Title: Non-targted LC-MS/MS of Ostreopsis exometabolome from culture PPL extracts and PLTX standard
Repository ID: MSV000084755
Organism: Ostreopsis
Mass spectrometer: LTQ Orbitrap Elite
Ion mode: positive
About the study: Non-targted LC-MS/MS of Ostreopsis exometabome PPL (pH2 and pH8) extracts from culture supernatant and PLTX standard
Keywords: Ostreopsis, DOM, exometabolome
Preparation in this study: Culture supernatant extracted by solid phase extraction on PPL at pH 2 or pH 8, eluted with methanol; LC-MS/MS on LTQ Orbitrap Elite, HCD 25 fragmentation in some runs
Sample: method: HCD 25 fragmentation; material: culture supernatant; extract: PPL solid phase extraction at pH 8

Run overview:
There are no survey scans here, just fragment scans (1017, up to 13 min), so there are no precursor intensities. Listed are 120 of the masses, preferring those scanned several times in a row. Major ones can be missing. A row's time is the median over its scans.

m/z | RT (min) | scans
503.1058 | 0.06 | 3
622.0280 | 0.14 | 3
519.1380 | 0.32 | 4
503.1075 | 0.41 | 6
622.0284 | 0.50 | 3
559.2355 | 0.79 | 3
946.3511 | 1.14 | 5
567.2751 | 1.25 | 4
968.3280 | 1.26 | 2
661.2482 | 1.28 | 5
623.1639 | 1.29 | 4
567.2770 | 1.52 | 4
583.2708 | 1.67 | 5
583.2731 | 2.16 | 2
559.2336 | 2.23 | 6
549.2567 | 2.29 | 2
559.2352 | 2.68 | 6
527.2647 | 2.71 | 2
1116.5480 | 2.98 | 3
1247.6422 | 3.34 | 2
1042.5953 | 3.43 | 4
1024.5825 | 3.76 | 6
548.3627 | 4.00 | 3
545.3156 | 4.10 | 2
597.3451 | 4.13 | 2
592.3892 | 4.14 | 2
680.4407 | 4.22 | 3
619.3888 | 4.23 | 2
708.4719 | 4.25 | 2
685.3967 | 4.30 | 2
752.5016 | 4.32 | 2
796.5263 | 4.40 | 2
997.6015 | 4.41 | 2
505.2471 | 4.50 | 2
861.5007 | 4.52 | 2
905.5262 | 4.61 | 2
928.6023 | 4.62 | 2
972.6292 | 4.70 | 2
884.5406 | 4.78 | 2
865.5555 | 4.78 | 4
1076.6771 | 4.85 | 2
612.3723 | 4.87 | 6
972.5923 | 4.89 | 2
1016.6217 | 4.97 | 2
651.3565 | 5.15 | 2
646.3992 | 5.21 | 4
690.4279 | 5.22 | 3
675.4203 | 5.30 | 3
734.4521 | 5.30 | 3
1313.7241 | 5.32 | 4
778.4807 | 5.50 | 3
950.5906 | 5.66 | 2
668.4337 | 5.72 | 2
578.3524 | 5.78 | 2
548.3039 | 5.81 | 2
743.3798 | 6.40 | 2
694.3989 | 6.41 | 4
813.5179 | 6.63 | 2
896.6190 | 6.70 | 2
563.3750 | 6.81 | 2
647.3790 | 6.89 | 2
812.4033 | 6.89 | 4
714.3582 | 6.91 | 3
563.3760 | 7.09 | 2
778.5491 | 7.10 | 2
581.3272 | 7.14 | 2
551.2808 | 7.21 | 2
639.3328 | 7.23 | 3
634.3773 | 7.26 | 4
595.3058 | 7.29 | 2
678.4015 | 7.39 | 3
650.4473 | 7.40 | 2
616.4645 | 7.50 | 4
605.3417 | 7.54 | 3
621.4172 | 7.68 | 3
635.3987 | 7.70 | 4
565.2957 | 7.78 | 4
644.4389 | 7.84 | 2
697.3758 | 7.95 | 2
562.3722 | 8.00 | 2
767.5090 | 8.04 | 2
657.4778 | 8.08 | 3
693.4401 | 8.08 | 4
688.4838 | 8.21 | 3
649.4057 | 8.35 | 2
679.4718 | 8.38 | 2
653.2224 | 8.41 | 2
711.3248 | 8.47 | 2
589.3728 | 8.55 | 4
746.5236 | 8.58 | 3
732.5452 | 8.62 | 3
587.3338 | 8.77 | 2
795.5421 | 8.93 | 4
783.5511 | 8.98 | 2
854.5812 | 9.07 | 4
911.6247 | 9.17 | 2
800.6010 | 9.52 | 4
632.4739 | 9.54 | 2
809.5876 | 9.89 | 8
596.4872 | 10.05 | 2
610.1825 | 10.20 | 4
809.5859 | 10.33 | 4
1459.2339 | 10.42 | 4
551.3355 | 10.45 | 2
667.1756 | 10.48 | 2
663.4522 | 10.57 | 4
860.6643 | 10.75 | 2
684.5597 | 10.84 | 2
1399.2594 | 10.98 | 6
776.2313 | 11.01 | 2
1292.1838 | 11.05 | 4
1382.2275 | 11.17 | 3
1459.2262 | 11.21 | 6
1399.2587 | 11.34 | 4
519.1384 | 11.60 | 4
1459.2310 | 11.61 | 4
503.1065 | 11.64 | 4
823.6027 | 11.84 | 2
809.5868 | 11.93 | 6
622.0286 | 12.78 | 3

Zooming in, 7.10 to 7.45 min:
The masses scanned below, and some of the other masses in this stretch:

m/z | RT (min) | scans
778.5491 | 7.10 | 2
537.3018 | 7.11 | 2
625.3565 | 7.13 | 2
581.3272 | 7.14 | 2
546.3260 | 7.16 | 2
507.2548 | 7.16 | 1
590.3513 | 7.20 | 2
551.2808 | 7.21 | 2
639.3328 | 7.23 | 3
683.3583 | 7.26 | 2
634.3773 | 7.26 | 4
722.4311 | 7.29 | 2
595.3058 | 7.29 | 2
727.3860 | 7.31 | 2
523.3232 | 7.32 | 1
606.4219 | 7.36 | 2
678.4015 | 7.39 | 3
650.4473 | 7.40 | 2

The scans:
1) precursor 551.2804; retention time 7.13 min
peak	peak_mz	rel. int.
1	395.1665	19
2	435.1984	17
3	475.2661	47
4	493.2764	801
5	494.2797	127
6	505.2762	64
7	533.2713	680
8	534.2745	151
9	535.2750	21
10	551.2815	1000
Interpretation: Ion C27H44NaO10+, likely [M+Na]+ of C27H44O10; structure open. (p = 0.73)

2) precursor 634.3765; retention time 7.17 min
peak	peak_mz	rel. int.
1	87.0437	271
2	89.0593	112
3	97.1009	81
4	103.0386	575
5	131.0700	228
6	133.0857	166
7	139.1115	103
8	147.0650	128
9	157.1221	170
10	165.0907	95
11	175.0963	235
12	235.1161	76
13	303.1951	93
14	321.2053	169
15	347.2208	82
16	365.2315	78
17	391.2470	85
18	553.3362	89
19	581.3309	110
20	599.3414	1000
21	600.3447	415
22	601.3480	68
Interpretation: Small ions: 157.1221 C9H17O2+, 131.0700 C6H11O3+, 103.0386 C4H7O3+, 89.0593 C4H9O2+, 87.0437 C4H7O2+.

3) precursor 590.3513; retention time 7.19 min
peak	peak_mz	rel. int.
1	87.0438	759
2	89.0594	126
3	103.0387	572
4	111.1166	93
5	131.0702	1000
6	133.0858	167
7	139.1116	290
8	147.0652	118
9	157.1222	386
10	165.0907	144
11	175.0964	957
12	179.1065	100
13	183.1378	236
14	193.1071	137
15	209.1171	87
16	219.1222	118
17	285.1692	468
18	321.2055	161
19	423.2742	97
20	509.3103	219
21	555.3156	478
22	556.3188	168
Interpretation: Ion C29H52NO11+, likely [M+NH4]+ of C29H48O11; structure open. (p = 0.95)

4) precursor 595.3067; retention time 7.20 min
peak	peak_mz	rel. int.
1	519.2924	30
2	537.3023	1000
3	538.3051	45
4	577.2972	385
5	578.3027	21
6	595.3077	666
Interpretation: Ion C29H48NaO11+, likely [M+Na]+ of C29H48O11; structure open. (p = 0.84)

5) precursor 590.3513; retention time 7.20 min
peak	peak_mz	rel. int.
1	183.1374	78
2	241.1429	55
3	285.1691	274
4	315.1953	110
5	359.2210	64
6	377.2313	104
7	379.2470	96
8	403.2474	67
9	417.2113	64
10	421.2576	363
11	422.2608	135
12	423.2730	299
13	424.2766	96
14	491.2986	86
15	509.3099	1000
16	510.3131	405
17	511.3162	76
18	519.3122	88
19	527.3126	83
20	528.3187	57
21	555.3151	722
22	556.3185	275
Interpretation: Ion C29H52NO11+, likely [M+NH4]+ of C29H48O11; structure open. This scan alone may not settle the call. (p = 0.91)

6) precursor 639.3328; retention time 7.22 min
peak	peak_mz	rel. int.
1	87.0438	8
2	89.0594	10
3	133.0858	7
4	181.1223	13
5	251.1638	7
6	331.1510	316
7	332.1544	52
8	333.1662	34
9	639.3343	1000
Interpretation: Candidate ion formulas, none certain: C28H51N2O14+ 0.15.

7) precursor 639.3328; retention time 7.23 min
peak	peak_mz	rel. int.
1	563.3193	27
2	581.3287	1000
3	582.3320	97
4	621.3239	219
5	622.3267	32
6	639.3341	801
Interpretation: Best ion formula, uncertain: C31H52NaO12+. (p = 0.61)

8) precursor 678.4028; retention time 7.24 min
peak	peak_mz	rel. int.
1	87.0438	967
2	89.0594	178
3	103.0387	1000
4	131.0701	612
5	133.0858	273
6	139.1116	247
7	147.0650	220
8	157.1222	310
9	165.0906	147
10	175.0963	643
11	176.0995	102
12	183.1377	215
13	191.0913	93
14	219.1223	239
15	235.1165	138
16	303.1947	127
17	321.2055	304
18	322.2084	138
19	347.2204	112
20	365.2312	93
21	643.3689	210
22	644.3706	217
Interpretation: Ion C33H60NO13+, likely [M+NH4]+ of C33H56O13; structure open. (p = 0.96)

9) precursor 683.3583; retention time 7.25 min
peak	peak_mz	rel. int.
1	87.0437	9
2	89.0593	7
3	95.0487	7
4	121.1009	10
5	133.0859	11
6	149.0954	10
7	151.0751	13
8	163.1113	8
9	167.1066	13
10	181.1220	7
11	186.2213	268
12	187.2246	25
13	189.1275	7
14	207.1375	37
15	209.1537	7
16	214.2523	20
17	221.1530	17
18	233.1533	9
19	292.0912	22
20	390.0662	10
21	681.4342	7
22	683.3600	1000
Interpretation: Composition C33H56NaO13+; not identified further. This ion alone may not settle the call.

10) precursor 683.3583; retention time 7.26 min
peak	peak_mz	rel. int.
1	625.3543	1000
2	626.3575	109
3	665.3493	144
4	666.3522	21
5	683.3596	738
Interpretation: Ion C33H56NaO13+, likely [M+Na]+ of C33H56O13; structure open. This ion alone may not settle the call. (p = 0.85)

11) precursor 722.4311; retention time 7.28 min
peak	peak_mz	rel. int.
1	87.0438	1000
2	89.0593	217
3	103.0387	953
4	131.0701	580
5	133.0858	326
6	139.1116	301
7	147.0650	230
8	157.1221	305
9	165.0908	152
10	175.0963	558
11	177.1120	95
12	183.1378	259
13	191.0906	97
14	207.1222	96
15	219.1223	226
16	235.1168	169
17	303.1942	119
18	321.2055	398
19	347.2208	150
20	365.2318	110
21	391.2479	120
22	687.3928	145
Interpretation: Candidate ion formulas, none certain: C35H64NO14+ 0.52. Top candidate: [M+NH4]+ of C35H60O14. If C35H64NO14+: assigned product ions: 103.0387 C4H7O3+, 87.0438 C4H7O2+. Neutral losses: H2O + NH3 to 687.3928.

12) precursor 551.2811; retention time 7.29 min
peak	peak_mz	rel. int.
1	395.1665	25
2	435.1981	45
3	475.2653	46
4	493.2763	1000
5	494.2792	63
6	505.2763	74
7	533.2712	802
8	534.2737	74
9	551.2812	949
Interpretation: Ion C27H44NaO10+, likely [M+Na]+ of C27H44O10; structure open. (p = 0.73)

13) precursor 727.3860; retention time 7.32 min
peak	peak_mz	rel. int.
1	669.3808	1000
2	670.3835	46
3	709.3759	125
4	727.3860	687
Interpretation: Best ion formula, uncertain: C35H60NaO14+. (p = 0.66)

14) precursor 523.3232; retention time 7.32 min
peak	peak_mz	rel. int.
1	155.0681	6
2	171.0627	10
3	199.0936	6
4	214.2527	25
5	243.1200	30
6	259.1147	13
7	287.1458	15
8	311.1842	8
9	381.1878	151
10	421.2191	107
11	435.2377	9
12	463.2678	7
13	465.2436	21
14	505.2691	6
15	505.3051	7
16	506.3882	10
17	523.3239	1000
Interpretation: Best ion formula, uncertain: C27H48NaO8+. (p = 0.51)

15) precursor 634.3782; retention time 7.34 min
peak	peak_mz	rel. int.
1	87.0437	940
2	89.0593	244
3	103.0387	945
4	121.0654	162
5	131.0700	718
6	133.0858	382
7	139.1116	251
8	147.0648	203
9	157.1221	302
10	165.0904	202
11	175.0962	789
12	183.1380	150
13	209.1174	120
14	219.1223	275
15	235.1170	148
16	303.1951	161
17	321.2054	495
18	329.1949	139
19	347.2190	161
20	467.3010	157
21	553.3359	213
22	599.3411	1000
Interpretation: Candidate ion formulas, none certain: C31H56NO12+ 0.47. Neutral losses: H2O + NH3 to 599.3411. Small ions: 157.1221 C9H17O2+, 139.1116 C9H15O+, 131.0700 C6H11O3+, 103.0387 C4H7O3+, 87.0437 C4H7O2+.

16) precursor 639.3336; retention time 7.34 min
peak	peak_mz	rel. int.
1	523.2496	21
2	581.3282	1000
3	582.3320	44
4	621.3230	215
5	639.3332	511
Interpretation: Best ion formula, uncertain: C31H52NaO12+. (p = 0.61)

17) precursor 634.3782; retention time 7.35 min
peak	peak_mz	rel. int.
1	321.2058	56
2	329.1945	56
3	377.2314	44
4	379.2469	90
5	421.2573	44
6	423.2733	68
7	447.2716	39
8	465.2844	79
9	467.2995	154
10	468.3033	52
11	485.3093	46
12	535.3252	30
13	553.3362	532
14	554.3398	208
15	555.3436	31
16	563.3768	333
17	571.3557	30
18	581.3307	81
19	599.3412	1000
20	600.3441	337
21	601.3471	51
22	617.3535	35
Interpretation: Neutral losses: H2O + NH3 to 599.3412.

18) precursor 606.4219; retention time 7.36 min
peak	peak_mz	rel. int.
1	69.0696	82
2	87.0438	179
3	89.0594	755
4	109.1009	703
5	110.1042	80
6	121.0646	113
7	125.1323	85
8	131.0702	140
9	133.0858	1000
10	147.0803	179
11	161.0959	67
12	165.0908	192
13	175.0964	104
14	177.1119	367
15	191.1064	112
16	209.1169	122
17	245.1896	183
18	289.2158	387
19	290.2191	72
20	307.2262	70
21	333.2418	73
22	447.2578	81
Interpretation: Ion C31H60NO10+, likely [M+NH4]+ of C31H56O10; structure open. (p = 0.94)

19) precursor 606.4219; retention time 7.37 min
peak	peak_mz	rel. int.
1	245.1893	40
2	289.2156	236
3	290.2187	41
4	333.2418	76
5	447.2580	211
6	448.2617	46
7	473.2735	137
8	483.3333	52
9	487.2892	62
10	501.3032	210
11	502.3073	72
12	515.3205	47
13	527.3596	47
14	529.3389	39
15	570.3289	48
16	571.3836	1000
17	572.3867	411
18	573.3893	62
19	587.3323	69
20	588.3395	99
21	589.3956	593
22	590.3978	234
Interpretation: Best ion formula, uncertain: C32H56N5O6+. (p = 0.64)

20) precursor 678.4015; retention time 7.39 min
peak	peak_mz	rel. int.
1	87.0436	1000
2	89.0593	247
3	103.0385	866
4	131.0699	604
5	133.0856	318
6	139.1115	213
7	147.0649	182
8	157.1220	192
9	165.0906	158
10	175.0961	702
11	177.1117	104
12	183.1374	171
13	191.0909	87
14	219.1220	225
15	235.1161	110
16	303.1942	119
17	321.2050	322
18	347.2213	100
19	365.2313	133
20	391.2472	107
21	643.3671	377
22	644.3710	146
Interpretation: Assigned product ions: 103.0385 C4H7O3+, 87.0436 C4H7O2+. Ion C33H60NO13+, likely [M+NH4]+ of C33H56O13; structure open. (p = 0.97)

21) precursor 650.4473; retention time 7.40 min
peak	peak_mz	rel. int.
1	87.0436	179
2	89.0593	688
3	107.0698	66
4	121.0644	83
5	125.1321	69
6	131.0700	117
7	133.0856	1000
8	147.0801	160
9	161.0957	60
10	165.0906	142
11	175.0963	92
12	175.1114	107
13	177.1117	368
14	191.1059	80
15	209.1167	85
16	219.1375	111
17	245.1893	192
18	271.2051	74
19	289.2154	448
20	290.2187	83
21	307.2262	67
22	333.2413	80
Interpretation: Ion C33H64NO11+, likely [M+NH4]+ of C33H60O11; structure open. (p = 0.98)

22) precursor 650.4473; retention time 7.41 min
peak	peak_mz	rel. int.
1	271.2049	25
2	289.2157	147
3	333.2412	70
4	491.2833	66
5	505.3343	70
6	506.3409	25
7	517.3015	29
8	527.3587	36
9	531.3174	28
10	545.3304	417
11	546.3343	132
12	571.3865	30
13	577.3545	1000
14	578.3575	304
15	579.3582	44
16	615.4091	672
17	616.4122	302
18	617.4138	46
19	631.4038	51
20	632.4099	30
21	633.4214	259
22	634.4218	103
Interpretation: Ion C33H64NO11+, likely [M+NH4]+ of C33H60O11; structure open. This scan alone may not settle the call. (p = 0.92)

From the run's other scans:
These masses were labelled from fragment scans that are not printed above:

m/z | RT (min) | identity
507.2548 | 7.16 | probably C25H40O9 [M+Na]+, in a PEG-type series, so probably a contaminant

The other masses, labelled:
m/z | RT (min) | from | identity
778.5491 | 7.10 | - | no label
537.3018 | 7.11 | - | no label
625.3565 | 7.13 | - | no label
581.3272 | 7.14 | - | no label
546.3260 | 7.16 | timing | probably [M+NH4]+ of the molecule that gives 551.2808 (C27H44O10), in a PEG-type series, so probably a contaminant
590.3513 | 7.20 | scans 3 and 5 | probably C29H48O11 [M+NH4]+
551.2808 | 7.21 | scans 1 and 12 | probably C27H44O10 [M+Na]+, in a PEG-type series, so probably a contaminant
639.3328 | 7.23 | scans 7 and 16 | tentatively C31H52NaO12+, in a PEG-type series, so probably a contaminant
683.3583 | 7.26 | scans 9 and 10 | probably C33H56O13 [M+Na]+, in a PEG-type series, so probably a contaminant
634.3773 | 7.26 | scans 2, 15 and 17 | no label
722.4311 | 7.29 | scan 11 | no label
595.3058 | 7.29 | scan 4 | probably C29H48O11 [M+Na]+, in a PEG-type series, so probably a contaminant
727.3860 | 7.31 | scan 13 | tentatively C35H60NaO14+, in a PEG-type series, so probably a contaminant
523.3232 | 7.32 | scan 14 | tentatively C27H48NaO8+
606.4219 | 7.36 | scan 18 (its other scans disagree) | probably C31H56O10 [M+NH4]+
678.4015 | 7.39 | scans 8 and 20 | probably C33H56O13 [M+NH4]+
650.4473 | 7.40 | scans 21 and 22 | probably C33H60O11 [M+NH4]+

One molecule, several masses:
- At 7.21 min, 2 masses probably come from one molecule, C27H44O10, in a PEG-type series, so probably a contaminant: 551.2808 [M+Na]+ and 546.3260 [M+NH4]+.